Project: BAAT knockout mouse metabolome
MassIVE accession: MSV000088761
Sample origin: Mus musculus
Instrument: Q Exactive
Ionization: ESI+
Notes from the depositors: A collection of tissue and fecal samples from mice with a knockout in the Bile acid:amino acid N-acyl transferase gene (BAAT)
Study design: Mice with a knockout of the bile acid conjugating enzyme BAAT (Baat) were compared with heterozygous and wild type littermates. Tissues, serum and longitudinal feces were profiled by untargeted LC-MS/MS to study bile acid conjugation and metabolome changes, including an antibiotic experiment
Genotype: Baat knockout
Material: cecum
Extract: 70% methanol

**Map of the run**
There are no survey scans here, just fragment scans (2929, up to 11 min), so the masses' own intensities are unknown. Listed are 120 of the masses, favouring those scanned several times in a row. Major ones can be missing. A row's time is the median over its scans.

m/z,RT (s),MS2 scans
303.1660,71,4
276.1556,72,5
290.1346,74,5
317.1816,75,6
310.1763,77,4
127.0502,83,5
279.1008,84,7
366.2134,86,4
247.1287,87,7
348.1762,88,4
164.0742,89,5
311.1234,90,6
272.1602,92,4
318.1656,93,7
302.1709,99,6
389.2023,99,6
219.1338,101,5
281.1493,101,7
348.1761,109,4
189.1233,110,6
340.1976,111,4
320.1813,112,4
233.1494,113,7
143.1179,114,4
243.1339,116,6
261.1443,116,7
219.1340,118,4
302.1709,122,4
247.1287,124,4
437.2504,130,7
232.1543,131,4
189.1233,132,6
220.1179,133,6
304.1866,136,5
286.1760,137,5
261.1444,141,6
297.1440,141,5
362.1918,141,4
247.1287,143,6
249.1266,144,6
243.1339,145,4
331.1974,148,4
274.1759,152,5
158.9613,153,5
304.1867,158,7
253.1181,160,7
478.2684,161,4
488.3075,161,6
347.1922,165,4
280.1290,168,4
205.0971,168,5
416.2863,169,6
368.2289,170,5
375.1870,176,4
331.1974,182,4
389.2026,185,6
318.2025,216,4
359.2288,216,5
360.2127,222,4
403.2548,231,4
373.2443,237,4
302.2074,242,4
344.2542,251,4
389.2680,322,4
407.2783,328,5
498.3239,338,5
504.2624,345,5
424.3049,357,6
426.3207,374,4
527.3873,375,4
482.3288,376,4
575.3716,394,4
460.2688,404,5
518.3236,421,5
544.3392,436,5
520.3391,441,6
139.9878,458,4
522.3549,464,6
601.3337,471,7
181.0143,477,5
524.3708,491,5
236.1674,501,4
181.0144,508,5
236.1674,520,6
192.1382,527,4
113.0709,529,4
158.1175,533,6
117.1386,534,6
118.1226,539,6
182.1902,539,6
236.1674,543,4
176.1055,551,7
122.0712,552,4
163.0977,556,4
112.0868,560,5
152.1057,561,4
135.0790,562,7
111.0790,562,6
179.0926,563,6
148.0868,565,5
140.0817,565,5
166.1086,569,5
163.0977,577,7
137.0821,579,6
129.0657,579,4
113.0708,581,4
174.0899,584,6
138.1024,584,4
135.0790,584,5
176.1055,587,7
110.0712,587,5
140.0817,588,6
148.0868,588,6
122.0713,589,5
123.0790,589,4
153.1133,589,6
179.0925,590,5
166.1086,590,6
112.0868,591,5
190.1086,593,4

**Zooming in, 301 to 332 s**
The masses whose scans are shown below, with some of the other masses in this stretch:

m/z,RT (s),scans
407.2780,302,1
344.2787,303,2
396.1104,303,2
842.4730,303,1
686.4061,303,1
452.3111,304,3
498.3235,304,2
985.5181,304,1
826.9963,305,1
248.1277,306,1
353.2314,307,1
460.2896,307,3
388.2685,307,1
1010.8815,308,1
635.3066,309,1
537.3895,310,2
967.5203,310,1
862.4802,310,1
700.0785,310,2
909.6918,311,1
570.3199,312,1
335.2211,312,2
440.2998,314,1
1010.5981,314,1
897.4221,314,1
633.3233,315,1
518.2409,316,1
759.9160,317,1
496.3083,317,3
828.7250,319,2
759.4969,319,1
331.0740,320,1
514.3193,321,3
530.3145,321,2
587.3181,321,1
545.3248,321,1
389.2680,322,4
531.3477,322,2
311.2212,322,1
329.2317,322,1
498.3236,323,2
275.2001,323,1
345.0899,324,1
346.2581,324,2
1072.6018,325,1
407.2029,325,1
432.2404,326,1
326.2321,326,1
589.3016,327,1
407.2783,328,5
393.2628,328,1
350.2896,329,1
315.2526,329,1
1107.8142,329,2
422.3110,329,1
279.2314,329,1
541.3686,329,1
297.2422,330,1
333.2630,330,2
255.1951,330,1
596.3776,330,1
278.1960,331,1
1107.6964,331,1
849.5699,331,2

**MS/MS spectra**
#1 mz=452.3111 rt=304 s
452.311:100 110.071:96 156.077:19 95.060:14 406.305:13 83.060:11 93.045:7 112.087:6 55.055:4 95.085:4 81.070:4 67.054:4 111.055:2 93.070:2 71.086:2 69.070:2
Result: Likely formula C24H41N3O5 ([M+H]+, ion C24H42N3O5+). (p = 0.93). Class: Carboxylic acids and derivatives.
Ranked candidates for C24H41N3O5 [M+H]+:
0.09 O=C(O)CCCCCCCCCCCCCCCCC(=O)NC(Cc1cnc[nH]1)C(=O)O (in silico)
0.05 O=C(CCCCCCCC1OC1CCCCCCCCO)NC(Cc1cnc[nH]1)C(=O)O (in silico)
0.86 not listed

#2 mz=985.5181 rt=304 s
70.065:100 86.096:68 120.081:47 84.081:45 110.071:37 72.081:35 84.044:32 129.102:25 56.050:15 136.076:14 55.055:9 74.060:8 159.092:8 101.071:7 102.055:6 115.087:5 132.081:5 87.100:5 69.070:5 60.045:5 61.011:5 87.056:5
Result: By mass alone: 120.081 C8H10N+, 110.071 C5H8N3+, 86.096 C5H12N+, 84.081 C5H10N+, 70.065 C4H8N+. Possible markers: 120.081 (phenylalanine immonium), 110.071 (histidine immonium), 86.096 (leucine or isoleucine immonium).

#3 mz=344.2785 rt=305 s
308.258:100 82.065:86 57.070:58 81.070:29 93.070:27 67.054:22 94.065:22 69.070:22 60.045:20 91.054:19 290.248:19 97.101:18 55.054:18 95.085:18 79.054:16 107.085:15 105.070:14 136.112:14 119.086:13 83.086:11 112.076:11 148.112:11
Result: The ion is C19H38NO4+. (p = 0.99)

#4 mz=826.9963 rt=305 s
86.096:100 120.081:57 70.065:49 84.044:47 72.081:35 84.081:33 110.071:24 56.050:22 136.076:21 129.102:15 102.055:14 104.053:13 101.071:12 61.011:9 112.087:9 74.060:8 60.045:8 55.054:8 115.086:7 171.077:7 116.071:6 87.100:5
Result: By mass alone: 120.081 C8H10N+, 86.096 C5H12N+, 84.044 C4H6NO+, 72.081 C4H10N+, 70.065 C4H8N+. Possible markers: 120.081 (phenylalanine immonium), 86.096 (leucine or isoleucine immonium), 84.044 (glutamate or glutamine fragment).

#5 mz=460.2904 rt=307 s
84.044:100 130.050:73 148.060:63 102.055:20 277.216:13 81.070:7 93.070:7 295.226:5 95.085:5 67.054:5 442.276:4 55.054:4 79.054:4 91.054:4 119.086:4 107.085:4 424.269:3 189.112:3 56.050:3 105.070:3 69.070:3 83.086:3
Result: Likely formula C23H41NO8 ([M+H]+, ion C23H42NO8+). (p = 0.94) Class: Carboxylic acids and derivatives.

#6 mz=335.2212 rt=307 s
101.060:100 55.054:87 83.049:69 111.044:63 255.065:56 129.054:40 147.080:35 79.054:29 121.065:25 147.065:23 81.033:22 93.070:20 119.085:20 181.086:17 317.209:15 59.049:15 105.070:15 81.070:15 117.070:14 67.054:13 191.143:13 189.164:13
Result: The ion is C20H31O4+. (p = 1.00)

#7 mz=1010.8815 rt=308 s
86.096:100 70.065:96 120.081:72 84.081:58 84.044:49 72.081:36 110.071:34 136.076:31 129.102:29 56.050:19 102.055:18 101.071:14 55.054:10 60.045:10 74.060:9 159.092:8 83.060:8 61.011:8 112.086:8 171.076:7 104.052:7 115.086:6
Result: By mass alone: 120.081 C8H10N+, 86.096 C5H12N+, 84.081 C5H10N+, 84.044 C4H6NO+, 70.065 C4H8N+. Possible markers: 120.081 (phenylalanine immonium), 86.096 (leucine or isoleucine immonium), 84.081 (lysine or pipecolate immonium).

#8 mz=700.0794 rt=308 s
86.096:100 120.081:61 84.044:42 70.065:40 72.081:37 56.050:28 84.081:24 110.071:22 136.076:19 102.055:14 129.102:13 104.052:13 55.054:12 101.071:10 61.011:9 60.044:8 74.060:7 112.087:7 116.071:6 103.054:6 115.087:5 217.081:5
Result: Ranked ion formulas (unconfirmed): C19H30N3O21S2+, score 0.14. By mass alone: 120.081 C8H10N+, 86.096 C5H12N+, 84.044 C4H6NO+, 72.081 C4H10N+, 70.065 C4H8N+. Possible markers: 120.081 (phenylalanine immonium), 86.096 (leucine or isoleucine immonium), 84.044 (glutamate or glutamine fragment).

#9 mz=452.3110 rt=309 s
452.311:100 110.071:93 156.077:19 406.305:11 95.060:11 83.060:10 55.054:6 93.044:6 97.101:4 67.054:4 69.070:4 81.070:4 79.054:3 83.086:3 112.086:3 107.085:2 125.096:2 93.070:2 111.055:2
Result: Likely formula C24H41N3O5 ([M+H]+, ion C24H42N3O5+). (p = 0.92). Class: Carboxylic acids and derivatives.
Ranked candidates for C24H41N3O5 [M+H]+:
0.09 O=C(O)CCCCCCCCCCCCCCCCC(=O)NC(Cc1cnc[nH]1)C(=O)O (in silico)
0.05 O=C(CCCCCCCC1OC1CCCCCCCCO)NC(Cc1cnc[nH]1)C(=O)O (in silico)
0.86 not listed

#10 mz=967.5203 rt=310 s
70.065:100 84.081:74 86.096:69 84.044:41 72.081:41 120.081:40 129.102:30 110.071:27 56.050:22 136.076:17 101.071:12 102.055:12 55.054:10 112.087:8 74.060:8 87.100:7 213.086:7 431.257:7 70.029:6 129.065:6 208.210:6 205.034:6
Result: By mass alone: 86.096 C5H12N+, 84.081 C5H10N+, 84.044 C4H6NO+, 72.081 C4H10N+, 70.065 C4H8N+. Possible markers: 86.096 (leucine or isoleucine immonium), 84.081 (lysine or pipecolate immonium), 84.044 (glutamate or glutamine fragment).

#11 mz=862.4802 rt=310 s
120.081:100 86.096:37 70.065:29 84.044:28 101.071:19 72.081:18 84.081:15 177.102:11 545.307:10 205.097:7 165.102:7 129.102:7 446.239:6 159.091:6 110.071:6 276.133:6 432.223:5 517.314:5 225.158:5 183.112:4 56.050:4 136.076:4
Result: Tentative composition C44H64N9O9+. (p = 0.55)

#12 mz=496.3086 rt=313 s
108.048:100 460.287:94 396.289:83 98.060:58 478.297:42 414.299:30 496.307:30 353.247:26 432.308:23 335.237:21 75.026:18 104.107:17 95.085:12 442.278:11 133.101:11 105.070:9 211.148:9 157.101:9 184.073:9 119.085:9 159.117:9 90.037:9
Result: The ion is C27H46NO5S+. (p = 0.97) Class: Steroids and steroid derivatives.

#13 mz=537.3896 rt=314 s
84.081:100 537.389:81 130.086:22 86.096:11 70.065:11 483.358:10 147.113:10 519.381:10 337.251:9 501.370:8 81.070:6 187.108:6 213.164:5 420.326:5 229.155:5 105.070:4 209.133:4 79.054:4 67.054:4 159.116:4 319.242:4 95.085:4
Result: C30H52N2O6, [M+H]+: Lys-CA or an isomer (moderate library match). CC(CCC(=O)NC(CCCCN)C(=O)O)C1CCC2C3C(O)CC4CC(O)CCC4(C)C3CC(O)C12C Could also be Lys-bMCA (CC(CCC(=O)NC(CCCCN)C(=O)O)C1CCC2C3C(O)C(O)C4CC(O)CCC4(C)C3CCC12C).

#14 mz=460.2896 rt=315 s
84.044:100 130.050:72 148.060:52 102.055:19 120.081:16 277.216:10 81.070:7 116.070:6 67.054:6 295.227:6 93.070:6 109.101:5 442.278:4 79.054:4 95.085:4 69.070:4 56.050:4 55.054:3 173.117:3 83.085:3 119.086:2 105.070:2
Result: Likely formula C23H41NO8 ([M+H]+, ion C23H42NO8+). (p = 0.93) Class: Carboxylic acids and derivatives.

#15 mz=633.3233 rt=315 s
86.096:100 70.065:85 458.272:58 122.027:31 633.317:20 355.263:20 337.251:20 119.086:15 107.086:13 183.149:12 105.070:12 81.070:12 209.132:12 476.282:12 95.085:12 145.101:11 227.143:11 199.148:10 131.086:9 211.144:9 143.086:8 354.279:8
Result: By mass alone: 119.086 C9H11+, 107.086 C8H11+, 105.070 C8H9+, 86.096 C5H12N+, 70.065 C4H8N+. Possible markers: 86.096 (leucine or isoleucine immonium), 70.065 (proline immonium).

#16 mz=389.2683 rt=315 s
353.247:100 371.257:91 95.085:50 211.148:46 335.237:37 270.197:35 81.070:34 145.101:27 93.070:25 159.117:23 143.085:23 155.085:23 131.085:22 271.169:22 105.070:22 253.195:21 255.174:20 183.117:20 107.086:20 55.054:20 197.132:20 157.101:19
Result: The ion is C24H37O4+. (p = 1.00) Class: Steroids and steroid derivatives. Possibly formed in the source.

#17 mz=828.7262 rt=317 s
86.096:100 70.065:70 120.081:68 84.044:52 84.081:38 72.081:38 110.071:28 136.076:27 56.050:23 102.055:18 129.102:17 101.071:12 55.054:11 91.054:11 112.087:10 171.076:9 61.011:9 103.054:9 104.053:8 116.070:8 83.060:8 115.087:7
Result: By mass alone: 120.081 C8H10N+, 86.096 C5H12N+, 84.081 C5H10N+, 84.044 C4H6NO+, 70.065 C4H8N+. Possible markers: 120.081 (phenylalanine immonium), 86.096 (leucine or isoleucine immonium), 84.081 (lysine or pipecolate immonium).

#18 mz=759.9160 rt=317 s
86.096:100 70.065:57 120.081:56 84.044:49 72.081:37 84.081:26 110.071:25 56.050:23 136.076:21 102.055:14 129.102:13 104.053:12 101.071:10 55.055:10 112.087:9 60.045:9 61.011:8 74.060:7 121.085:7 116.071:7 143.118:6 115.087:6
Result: By mass alone: 120.081 C8H10N+, 86.096 C5H12N+, 84.044 C4H6NO+, 72.081 C4H10N+, 70.065 C4H8N+. Possible markers: 120.081 (phenylalanine immonium), 86.096 (leucine or isoleucine immonium), 84.044 (glutamate or glutamine fragment).

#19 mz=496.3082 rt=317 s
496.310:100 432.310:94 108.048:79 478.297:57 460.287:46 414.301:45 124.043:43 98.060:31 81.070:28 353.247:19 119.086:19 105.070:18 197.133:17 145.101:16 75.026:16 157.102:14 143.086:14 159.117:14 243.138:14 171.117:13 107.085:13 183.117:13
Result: Tentative composition C27H46NO5S+. (p = 0.75) Class: Steroids and steroid derivatives.

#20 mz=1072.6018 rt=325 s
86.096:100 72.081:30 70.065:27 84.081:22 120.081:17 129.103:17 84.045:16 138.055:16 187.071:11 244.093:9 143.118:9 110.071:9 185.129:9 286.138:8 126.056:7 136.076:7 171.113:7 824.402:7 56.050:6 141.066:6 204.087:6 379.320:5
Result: By mass alone: 120.081 C8H10N+, 86.096 C5H12N+, 84.081 C5H10N+, 72.081 C4H10N+, 70.065 C4H8N+. Possible markers: 120.081 (phenylalanine immonium), 86.096 (leucine or isoleucine immonium), 84.081 (lysine or pipecolate immonium).

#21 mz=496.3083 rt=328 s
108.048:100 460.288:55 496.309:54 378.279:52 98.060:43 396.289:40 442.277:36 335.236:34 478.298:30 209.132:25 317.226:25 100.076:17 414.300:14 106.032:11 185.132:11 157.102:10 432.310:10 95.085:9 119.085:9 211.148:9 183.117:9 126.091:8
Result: The ion is C27H46NO5S+. (p = 0.97) Class: Steroids and steroid derivatives.

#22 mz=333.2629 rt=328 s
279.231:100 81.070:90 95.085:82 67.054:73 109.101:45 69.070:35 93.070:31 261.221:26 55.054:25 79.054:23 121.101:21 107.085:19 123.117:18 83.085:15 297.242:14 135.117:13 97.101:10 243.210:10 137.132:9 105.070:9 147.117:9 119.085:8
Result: Likely formula C18H36O5 ([M+H]+, ion C18H37O5+). (p = 0.98). Class: Fatty Acyls.
Ranked candidates for C18H36O5 [M+H]+:
0.05 CCCCCC(O)C(O)CC(O)CCCCCCCCC(=O)O (in silico)
0.04 9,10,13-trihydroxystearic acid, CCCCCC(O)CCC(O)C(O)CCCCCCCC(=O)O
0.03 9,12,13-trihydroxyoctadecanoic acid, CCCCCC(O)C(O)CCC(O)CCCCCCCC(=O)O (in silico)
0.88 not listed

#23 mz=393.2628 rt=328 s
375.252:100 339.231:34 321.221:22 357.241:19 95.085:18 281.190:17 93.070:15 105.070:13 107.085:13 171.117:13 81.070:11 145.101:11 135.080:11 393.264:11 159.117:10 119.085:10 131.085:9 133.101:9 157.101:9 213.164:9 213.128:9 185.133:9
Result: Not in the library, but it fragments like Digitoxigenin (CC12CCC(O)CC1CCC1C2CCC2(C)C(C3=CC(=O)OC3)CCC12O) offset by +18.0106 = +H2O. (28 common, 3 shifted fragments) Ion formula C23H37O5+. The scaffold is a hypothesis.

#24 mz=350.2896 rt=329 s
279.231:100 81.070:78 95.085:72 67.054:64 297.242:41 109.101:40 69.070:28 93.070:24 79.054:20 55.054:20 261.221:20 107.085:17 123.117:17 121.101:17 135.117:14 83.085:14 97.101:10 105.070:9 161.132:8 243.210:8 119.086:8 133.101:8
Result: Appears at about the same time as scan 22, and together they fit one molecule, C18H36O5, as [M+H]+ there and [M+NH4]+ here. That would make the ion C18H40NO5+.
Ranked candidates for C18H36O5 [M+NH4]+:
0.19 Isophloionolic acid, O=C(O)CCCCCCCC(O)C(O)CCCCCCCCO
0.81 not listed

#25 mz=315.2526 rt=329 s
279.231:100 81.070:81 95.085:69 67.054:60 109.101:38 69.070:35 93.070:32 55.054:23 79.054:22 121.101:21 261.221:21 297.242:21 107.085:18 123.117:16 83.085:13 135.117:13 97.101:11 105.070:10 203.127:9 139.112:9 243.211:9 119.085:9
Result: Comes out with scan 22, and together they fit one molecule, C18H36O5, as [M+H]+ there and [M+H-H2O]+ here. From this scan alone: A weak lead: FA 18:1;O2, C18H34O4, [M+H]+. (p = 0.55)

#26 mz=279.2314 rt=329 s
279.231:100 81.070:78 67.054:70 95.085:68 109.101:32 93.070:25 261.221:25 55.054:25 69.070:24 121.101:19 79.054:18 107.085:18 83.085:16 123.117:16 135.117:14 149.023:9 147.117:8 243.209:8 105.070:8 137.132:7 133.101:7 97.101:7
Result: The ion is C18H31O2+. (p = 1.00) Class: Fatty Acyls.

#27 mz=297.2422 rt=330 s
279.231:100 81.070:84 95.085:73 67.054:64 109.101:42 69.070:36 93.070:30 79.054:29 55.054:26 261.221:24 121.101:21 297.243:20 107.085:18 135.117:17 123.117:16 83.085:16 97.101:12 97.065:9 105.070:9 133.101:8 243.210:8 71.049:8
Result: Comes out with scan 25, and together they fit one molecule, C18H34O4, as [M+H]+ there and [M+H-H2O]+ here. The ion is then C18H33O3+.

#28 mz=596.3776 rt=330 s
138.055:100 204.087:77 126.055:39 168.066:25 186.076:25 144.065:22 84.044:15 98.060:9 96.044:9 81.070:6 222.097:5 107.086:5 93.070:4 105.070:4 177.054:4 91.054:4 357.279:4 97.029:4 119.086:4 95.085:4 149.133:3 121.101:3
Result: Tentatively CC(=O)NC1C(OC2CC3C4CCC(C(C)CCC(=O)O)C4(C)CCC3C3(C)CCC(O)CC23)OC(CO)C(O)C1O or a related isomer (C32H53NO9, [M+H]+). (p = 0.52). Class: Steroids and steroid derivatives.
Ranked candidates for C32H53NO9 [M+H]+:
0.11 CC(=O)NC1C(OC2CC3C4CCC(C(C)CCC(=O)O)C4(C)CCC3C3(C)CCC(O)CC23)OC(CO)C(O)C1O
0.08 CC(=O)NC1C(OC2CCC3(C)C(C2)CC(O)C2C3CCC3(C)C(C(C)CCC(=O)O)CCC23)OC(CO)C(O)C1O
0.05 CC(=O)NC1C(OC2CC3CC(O)CCC3(C)C3CCC4(C)C(C(C)CCC(=O)O)CCC4C23)OC(CO)C(O)C1O
0.05 CC(=O)NC1C(OC2CCC3(C)C(CCC4C3CC(O)C3(C)C(C(C)CCC(=O)O)CCC43)C2)OC(CO)C(O)C1O
0.04 CC(=O)NC1C(OC2CCC3(C)C(C2)C(O)CC2C4CCC(C(C)CCC(=O)O)C4(C)CCC23)OC(CO)C(O)C1O
0.67 not listed

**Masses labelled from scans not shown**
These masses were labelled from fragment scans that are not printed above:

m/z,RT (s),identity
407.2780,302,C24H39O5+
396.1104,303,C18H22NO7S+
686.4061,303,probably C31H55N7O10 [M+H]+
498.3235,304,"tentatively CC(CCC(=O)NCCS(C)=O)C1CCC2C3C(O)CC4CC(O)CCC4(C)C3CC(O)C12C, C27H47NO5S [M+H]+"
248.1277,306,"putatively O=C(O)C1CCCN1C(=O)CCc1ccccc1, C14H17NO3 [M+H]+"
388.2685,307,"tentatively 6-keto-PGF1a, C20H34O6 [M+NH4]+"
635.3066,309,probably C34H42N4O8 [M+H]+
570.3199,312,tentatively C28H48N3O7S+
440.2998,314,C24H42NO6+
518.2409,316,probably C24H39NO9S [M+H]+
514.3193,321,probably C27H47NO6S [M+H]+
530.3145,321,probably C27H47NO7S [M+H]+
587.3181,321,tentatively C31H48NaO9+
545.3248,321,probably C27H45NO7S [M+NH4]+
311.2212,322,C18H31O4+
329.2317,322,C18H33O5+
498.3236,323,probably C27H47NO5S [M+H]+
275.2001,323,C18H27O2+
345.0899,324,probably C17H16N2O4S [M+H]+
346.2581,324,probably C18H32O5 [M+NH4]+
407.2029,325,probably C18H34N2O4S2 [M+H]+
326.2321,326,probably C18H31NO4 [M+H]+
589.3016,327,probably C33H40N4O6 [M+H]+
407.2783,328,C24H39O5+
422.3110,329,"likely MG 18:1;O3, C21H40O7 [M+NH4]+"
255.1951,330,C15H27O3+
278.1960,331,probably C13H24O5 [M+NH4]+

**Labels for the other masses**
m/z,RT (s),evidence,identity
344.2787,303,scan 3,C19H38NO4+
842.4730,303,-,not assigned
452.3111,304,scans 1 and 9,probably C24H41N3O5 [M+H]+
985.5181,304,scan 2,not assigned
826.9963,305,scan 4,not assigned
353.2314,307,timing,probably [M+H-H2O]+ of the molecule that gives 388.2685 (tentatively 6-keto-PGF1a)
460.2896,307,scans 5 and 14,probably C23H41NO8 [M+H]+
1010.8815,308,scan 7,not assigned
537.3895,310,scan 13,"tentatively Lys-CA or an isomer, C30H52N2O6 [M+H]+"
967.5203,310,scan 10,not assigned
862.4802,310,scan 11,tentatively C44H64N9O9+
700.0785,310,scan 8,not assigned
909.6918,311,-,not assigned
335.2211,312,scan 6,C20H31O4+
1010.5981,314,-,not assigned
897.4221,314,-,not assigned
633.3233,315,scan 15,not assigned
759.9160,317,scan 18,not assigned
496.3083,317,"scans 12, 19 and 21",C27H46NO5S+
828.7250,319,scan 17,not assigned
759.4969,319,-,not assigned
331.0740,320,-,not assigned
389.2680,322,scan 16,C24H37O4+
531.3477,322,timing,probably [M+NH4]+ of the molecule that gives 514.3193 (C27H47NO6S)
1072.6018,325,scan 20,not assigned
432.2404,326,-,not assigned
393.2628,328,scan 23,C23H37O5+
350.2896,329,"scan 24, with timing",probably [M+NH4]+ of the molecule that gives 333.2630 (C18H36O5)
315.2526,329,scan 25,"tentatively FA 18:1;O2, C18H34O4 [M+H]+"
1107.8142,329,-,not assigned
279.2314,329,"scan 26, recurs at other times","C18H31O2+ (perhaps background, or a peak's tail)"
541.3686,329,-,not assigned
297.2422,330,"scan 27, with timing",probably [M+H-H2O]+ of the molecule that gives 315.2526 (tentatively FA 18:1;O2)
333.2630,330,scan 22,probably C18H36O5 [M+H]+
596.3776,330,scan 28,"tentatively CC(=O)NC1C(OC2CC3C4CCC(C(C)CCC(=O)O)C4(C)CCC3C3(C)CCC(O)CC23)OC(CO)C(O)C1O or an isomer, C32H53NO9 [M+H]+"
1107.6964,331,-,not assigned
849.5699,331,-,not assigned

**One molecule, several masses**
- At 307 s, 2 masses probably come from one molecule, tentatively 6-keto-PGF1a (C20H34O6): 388.2685 [M+NH4]+ and 353.2314 [M+H-H2O]+.
- At 321 s, 2 masses probably come from one molecule, C27H47NO6S: 514.3193 [M+H]+ and 531.3477 [M+NH4]+.
- At 329 s, 2 masses probably come from one molecule, tentatively FA 18:1;O2 (C18H34O4): 315.2526 [M+H]+ and 297.2422 [M+H-H2O]+.
- At 330 s, 2 masses probably come from one molecule, C18H36O5: 333.2630 [M+H]+ and 350.2896 [M+NH4]+.